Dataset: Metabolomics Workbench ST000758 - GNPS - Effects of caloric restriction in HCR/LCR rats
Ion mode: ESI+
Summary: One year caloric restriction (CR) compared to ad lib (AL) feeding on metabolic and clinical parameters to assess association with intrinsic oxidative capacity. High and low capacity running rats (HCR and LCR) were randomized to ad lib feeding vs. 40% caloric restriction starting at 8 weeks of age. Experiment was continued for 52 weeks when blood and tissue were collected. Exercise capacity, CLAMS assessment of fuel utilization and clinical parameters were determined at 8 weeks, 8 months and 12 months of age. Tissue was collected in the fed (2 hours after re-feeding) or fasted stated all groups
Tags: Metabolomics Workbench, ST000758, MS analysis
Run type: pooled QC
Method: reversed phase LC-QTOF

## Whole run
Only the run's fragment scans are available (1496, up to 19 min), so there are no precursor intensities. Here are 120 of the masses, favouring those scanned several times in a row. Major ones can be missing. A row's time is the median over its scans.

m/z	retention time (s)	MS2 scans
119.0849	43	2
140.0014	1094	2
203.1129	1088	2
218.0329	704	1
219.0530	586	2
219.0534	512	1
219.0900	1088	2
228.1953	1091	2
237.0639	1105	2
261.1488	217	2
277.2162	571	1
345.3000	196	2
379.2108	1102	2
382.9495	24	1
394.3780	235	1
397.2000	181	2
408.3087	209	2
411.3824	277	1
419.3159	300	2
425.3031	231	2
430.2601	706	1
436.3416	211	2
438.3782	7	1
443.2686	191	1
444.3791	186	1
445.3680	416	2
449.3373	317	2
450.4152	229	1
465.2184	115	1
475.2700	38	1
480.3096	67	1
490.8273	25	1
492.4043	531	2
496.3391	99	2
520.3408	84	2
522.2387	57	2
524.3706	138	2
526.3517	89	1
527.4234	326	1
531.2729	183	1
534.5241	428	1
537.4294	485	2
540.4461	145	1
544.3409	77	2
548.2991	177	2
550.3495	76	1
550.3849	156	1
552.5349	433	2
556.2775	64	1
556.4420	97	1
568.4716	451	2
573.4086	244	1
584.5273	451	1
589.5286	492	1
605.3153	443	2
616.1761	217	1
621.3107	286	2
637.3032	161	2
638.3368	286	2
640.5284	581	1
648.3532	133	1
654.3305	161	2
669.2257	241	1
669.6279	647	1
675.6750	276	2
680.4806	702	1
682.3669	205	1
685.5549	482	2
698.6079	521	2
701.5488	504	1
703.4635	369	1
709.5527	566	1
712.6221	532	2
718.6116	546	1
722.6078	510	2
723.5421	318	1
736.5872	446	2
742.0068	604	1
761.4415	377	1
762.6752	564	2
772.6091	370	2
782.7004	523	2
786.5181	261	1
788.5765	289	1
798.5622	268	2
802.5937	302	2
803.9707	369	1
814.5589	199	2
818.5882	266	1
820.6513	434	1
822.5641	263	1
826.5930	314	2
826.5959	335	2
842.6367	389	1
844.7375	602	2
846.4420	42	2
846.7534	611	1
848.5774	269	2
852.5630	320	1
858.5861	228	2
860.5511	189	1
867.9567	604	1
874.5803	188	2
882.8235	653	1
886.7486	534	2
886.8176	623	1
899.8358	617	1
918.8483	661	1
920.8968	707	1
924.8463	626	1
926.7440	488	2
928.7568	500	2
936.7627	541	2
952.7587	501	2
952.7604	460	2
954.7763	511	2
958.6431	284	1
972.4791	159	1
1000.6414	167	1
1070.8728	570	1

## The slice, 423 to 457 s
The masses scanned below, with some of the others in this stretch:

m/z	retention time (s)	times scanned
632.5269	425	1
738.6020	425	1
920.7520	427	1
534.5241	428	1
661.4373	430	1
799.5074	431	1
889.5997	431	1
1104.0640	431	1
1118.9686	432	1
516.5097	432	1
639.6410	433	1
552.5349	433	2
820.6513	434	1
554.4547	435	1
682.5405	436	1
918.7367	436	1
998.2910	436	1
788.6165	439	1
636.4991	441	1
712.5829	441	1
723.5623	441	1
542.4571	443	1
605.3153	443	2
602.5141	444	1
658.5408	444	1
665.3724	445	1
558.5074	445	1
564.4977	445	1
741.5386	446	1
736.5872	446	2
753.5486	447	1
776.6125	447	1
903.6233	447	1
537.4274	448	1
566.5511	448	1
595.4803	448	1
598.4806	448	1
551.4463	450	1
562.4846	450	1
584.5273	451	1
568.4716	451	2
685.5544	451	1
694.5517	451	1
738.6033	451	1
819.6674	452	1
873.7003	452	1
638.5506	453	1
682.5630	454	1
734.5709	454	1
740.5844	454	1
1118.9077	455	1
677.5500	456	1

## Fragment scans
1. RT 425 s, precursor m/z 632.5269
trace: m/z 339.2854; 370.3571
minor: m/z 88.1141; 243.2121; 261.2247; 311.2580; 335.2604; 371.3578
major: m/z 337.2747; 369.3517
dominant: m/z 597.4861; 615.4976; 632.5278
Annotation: Assigned ions: 615.4976 C39H67O5+, 597.4861 C39H65O4+, 369.3517 C27H45+, 337.2747 C21H37O3+, 335.2604 C21H35O3+, 311.2580 C19H35O3+. Fragments are those of a diacylglycerol. Mass fits DG 36:5, C39H66O5, as [M+NH4]+.

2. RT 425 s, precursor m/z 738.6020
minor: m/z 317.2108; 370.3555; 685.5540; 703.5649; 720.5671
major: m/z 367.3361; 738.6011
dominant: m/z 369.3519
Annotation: Fragment formulas: 703.5649 C47H75O4+, 685.5540 C47H73O3+, 369.3519 C27H45+, 367.3361 C27H43+, 317.2108 C20H29O3+. [M+NH4]+ of C47H76O5; a weak lead is CCCCCC(O)C=CC1C(O)CC(=O)C1CC=CCCCC(=O)OC1CCC2(C)C(=CCC3C2CCC2(C)C(C(C)CCCC(C)C)CCC32)C1 or something close to it. Estimated probability 0.51. Likely class: Steroids and steroid derivatives.
Chance of each structure for C47H76O5 [M+NH4]+: 0.30 CCCCCC(O)C=CC1C(O)CC(=O)C1CC=CCCCC(=O)OC1CCC2(C)C(=CCC3C2CCC2(C)C(C(C)CCCC(C)C)CCC32)C1 | 0.70 other

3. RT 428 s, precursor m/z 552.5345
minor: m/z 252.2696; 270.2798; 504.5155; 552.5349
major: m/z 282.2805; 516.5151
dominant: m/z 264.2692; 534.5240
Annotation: Fragments: 534.5240 C35H68NO2+, 516.5151 C35H66NO+, 282.2805 C18H36NO+, 264.2692 C18H34N+. [M+H]+ of Cer 18:1;O2/17:0, C35H69NO3 (rule-based lipid annotation).

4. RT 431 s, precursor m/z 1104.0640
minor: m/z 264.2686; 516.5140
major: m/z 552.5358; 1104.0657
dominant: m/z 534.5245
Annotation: Elutes with scan 3, and the two masses fit one molecule, C35H69NO3, as [M+H]+ there and [2M+H]+ here. So this ion is probably C70H139N2O6+.

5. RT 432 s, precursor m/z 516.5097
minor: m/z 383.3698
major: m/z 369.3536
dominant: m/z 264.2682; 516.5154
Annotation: Comes out with scan 3, and together they fit one molecule, C35H69NO3, as [M+H]+ there and [M+H-2H2O]+ here. That would make the ion C35H66NO+.

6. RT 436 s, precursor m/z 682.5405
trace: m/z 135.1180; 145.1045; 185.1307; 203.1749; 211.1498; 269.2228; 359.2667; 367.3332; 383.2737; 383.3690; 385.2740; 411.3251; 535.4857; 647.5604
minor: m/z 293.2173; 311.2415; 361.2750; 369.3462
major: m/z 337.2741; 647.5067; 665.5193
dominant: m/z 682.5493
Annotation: Assigned product ions: 665.5193 C43H69O5+, 647.5067 C43H67O4+, 535.4857 C38H63O+, 361.2750 C23H37O3+, 337.2741 C21H37O3+, 135.1180 C10H15+. DG 40:8, C43H68O5, [M+NH4]+; diacylglycerol by its class-specific fragments.

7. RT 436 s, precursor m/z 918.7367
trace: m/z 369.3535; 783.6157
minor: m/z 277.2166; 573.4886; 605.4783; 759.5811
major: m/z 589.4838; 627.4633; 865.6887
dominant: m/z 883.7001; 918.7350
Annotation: Fragments: 883.7001 C55H95O8+, 865.6887 C55H93O7+, 589.4838 C37H65O5+. Best ion formula, uncertain: C55H100NO9+.

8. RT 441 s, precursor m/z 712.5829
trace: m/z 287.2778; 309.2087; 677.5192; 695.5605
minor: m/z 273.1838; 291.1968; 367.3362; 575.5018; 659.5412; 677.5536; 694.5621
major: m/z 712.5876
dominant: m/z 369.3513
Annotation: Fragments: 677.5536 C45H73O4+, 659.5412 C45H71O3+, 575.5018 C37H67O4+, 369.3513 C27H45+, 367.3362 C27H43+, 291.1968 C18H27O3+. Likely formula C45H74O5 ([M+NH4]+, ion C45H78NO5+). Estimated probability 0.80. Likely class: Steroids and steroid derivatives.
Chance of each structure for C45H74O5 [M+NH4]+: 0.26 CCCCCC(O)C=CC1C(O)CC(O)C1CC=CCC(=O)OC1CCC2(C)C(=CCC3C2CCC2(C)C(C(C)CCCC(C)C)CCC32)C1 | 0.74 other

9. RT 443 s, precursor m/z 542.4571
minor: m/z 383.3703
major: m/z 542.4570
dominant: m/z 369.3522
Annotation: Assigned product ions: 383.3703 C28H47+, 369.3522 C27H45+. Best ion formula, uncertain: C35H60NO3+. Estimated probability 0.73. Likely class: Steroids and steroid derivatives.

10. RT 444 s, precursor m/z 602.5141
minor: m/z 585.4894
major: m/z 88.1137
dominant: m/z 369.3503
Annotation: Fragments: 585.4894 C38H65O4+, 369.3503 C27H45+. Best ion formula, uncertain: C38H68NO4+. Estimated probability 0.76. Likely class: Steroids and steroid derivatives.

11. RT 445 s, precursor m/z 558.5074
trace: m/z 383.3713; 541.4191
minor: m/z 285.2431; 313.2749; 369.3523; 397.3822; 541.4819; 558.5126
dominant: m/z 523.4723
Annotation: Assigned product ions: 523.4723 C33H63O4+, 285.2431 C17H33O3+. diacylglycerol; DG 14:0_16:0; C33H64O5; [M+NH4]+.

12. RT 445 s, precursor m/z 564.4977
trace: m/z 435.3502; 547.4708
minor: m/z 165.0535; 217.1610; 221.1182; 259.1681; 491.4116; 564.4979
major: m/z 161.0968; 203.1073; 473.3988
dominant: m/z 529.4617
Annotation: Assigned product ions: 529.4617 C35H61O3+, 203.1073 C13H15O2+, 161.0968 C11H13O+. Likely formula C35H62O4 ([M+NH4]+, ion C35H66NO4+). Estimated probability 0.99.
Chance of each structure for C35H62O4 [M+NH4]+: 0.32 CCCCCCCCCCCCCCCCCCOC(=O)CC(O)c1cc(C(C)(C)C)c(O)c(C(C)(C)C)c1 | 0.04 CCCCCCCCCCCCCCCCCCOC(=O)C(CO)c1cc(C(C)(C)C)c(O)c(C(C)(C)C)c1 | 0.04 CCCCCCCCCCCCCCCCCCOC(=O)C(O)Cc1cc(C(C)(C)C)c(O)c(C(C)(C)C)c1 | 0.04 CCCCCCCCCCCCCCCCCCOC(=O)CCc1cc(C(C)(C)C)c(OO)c(C(C)(C)C)c1 | 0.56 other

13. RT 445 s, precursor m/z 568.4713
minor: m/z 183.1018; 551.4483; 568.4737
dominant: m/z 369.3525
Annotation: Peaks explained: 551.4483 C37H59O3+, 369.3525 C27H45+, 183.1018 C10H15O3+. Likely formula C37H58O3 ([M+NH4]+, ion C37H62NO3+). Estimated probability 0.73. Likely class: Steroids and steroid derivatives.

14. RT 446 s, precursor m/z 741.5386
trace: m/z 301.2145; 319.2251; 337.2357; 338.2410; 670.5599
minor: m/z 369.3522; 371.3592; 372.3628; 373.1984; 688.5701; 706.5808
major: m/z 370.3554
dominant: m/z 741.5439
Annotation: Best ion formula, uncertain: C47H74NaO5+. This ion alone may not settle the call.

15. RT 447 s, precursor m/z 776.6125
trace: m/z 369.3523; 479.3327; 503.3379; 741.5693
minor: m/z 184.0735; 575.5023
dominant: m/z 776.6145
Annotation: Assigned product ions: 369.3523 C27H45+, 184.0735 C5H15NO4P+. phosphatidylcholine; PC 35:0; C43H86NO8P; [M+H]+.

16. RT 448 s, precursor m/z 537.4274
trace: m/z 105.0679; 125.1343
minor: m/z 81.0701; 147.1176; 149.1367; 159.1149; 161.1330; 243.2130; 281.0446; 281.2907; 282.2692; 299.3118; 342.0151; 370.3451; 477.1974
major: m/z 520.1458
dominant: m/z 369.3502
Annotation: Peaks explained: 161.1330 C12H17+, 81.0701 C6H9+. Best ion formula, uncertain: C34H58NaO3+. Estimated probability 0.59.
Chance of each structure for C34H58O3 [M+Na]+: 0.39 CCCCCCOC(=O)OC1CCC2(C)C(=CCC3C2CCC2(C)C(C(C)CCCC(C)C)CCC32)C1 | 0.09 CCCCCCCCC1CCC2C3CC=C4CC(OC(=O)OCCCCCC)CCC4(C)C3CCC12C | 0.52 other

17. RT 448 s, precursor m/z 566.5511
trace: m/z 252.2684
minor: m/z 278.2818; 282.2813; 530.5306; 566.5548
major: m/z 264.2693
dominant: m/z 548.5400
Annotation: Assigned product ions: 548.5400 C36H70NO2+, 282.2813 C18H36NO+, 264.2693 C18H34N+. Lipid: Cer 18:1;O2/18:0 (C36H71NO3, [M+H]+).

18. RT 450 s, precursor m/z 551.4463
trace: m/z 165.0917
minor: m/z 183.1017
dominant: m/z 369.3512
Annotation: Comes out with scan 13, and together they fit one molecule, C37H58O3, as [M+NH4]+ there and [M+H]+ here. Assigned ions: 369.3512 C27H45+, 183.1017 C10H15O3+, 165.0917 C10H13O2+. Probably CE 10:3;O, C37H58O3, as [M+H]+. Estimated probability 0.73.

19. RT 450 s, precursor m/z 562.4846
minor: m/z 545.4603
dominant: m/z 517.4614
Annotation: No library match. Ranked ion formulas (unconfirmed): C35H64NO4+, score 0.74. Top candidate: [M+NH4]+ of C35H60O4. If C35H64NO4+: peaks explained: 545.4603 C35H61O4+, 517.4614 C34H61O3+. Neutral losses: NH3 to 545.4603.

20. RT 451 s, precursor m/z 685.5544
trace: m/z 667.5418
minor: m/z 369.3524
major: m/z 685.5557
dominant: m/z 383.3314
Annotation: Best ion formula, uncertain: C47H73O3+. This ion alone may not settle the call. Estimated probability 0.74.

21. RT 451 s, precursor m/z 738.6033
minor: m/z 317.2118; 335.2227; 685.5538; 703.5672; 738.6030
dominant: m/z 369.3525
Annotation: Assigned product ions: 703.5672 C47H75O4+, 685.5538 C47H73O3+, 369.3525 C27H45+, 335.2227 C20H31O4+, 317.2118 C20H29O3+. [M+NH4]+ of C47H76O5; a weak lead is CCCCCC(O)C=CC1C(O)CC(=O)C1CC=CCCCC(=O)OC1CCC2(C)C(=CCC3C2CCC2(C)C(C(C)CCCC(C)C)CCC32)C1 or something close to it. Estimated probability 0.51. Likely class: Steroids and steroid derivatives.
Chance of each structure for C47H76O5 [M+NH4]+: 0.30 CCCCCC(O)C=CC1C(O)CC(=O)C1CC=CCCCC(=O)OC1CCC2(C)C(=CCC3C2CCC2(C)C(C(C)CCCC(C)C)CCC32)C1 | 0.70 other

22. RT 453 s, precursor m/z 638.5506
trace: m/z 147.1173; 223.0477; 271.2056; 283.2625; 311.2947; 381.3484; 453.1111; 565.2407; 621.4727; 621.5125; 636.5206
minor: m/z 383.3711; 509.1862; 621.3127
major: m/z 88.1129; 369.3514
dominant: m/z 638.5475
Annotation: Assigned ions: 369.3514 C27H45+, 311.2947 C20H39O2+, 283.2625 C18H35O2+, 271.2056 C19H27O+, 147.1173 C11H15+. The ion is C42H72NO3+. Estimated probability 0.97. Likely class: Steroids and steroid derivatives.

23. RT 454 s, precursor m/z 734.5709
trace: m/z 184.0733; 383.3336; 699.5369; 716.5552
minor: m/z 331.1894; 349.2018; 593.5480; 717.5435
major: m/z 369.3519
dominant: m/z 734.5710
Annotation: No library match. Ranked ion formulas (unconfirmed): C39H80N3O7S+, score 0.14; C42H76N3O7+, score 0.10.

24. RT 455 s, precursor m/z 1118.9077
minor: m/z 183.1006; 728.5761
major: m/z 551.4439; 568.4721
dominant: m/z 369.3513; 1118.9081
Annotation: Appears at about the same time as scan 18, and together they fit one molecule, C37H58O3, as [M+H]+ there and [2M+NH4]+ here. The ion is then C74H120NO6+.

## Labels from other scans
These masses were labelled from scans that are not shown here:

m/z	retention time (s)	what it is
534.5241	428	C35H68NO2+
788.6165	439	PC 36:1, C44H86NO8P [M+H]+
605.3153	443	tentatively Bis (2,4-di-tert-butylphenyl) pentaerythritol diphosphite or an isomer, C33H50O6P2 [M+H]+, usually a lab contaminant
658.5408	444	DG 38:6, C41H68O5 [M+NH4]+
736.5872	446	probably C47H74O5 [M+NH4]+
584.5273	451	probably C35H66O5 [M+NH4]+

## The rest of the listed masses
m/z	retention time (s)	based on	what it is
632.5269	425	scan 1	DG 36:5, C39H66O5 [M+NH4]+
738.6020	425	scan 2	tentatively CCCCCC(O)C=CC1C(O)CC(=O)C1CC=CCCCC(=O)OC1CCC2(C)C(=CCC3C2CCC2(C)C(C(C)CCCC(C)C)CCC32)C1 or an isomer, C47H76O5 [M+NH4]+
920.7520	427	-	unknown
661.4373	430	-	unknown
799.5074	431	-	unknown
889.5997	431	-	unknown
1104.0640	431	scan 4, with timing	probably [2M+H]+ of the molecule that gives 552.5349 (Cer 18:1;O2/17:0)
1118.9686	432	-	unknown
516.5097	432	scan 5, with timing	probably [M+H-2H2O]+ of the molecule that gives 552.5349 (Cer 18:1;O2/17:0)
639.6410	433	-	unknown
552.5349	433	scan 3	Cer 18:1;O2/17:0, C35H69NO3 [M+H]+
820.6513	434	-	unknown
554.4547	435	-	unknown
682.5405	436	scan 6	DG 40:8, C43H68O5 [M+NH4]+
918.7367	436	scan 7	tentatively C55H100NO9+
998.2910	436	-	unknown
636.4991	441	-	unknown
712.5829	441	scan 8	probably C45H74O5 [M+NH4]+
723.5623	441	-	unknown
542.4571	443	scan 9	tentatively C35H60NO3+
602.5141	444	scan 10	tentatively C38H68NO4+
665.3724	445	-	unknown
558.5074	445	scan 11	DG 14:0_16:0, C33H64O5 [M+NH4]+
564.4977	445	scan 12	probably C35H62O4 [M+NH4]+
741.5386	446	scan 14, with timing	probably [M+Na]+ of the molecule that gives 736.5872 (C47H74O5)
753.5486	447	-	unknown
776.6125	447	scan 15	PC 35:0, C43H86NO8P [M+H]+
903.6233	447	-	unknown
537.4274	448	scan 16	tentatively C34H58NaO3+
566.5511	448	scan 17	Cer 18:1;O2/18:0, C36H71NO3 [M+H]+
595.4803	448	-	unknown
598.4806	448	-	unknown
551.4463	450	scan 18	likely CE 10:3;O, C37H58O3 [M+H]+
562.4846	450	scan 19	unknown
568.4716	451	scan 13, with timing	probably [M+NH4]+ of the molecule that gives 551.4463 (likely CE 10:3;O)
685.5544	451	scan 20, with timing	probably [M+H-2H2O]+ of the molecule that gives 738.6033 (C47H76O5)
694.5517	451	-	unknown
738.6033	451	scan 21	tentatively CCCCCC(O)C=CC1C(O)CC(=O)C1CC=CCCCC(=O)OC1CCC2(C)C(=CCC3C2CCC2(C)C(C(C)CCCC(C)C)CCC32)C1 or an isomer, C47H76O5 [M+NH4]+
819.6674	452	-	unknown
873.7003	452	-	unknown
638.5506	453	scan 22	C42H72NO3+
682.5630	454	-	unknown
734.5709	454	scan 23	unknown
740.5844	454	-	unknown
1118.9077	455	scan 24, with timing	probably [2M+NH4]+ of the molecule that gives 551.4463 (likely CE 10:3;O)
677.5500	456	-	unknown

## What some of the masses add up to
- At 433 s, 3 masses probably come from one molecule, Cer 18:1;O2/17:0 (C35H69NO3): 552.5349 [M+H]+, 516.5097 [M+H-2H2O]+ and 1104.0640 [2M+H]+.
- At 446 s, 2 masses probably come from one molecule, C47H74O5: 736.5872 [M+NH4]+ and 741.5386 [M+Na]+.
- At 450 s, 3 masses probably come from one molecule, likely CE 10:3;O (C37H58O3): 551.4463 [M+H]+, 568.4716 [M+NH4]+ and 1118.9077 [2M+NH4]+.
- At 451 s, 2 masses probably come from one molecule, tentatively CCCCCC(O)C=CC1C(O)CC(=O)C1CC=CCCCC(=O)OC1CCC2(C)C(=CCC3C2CCC2(C)C(C(C)CCCC(C)C)CCC32)C1 or an isomer (C47H76O5): 738.6033 [M+NH4]+ and 685.5544 [M+H-2H2O]+.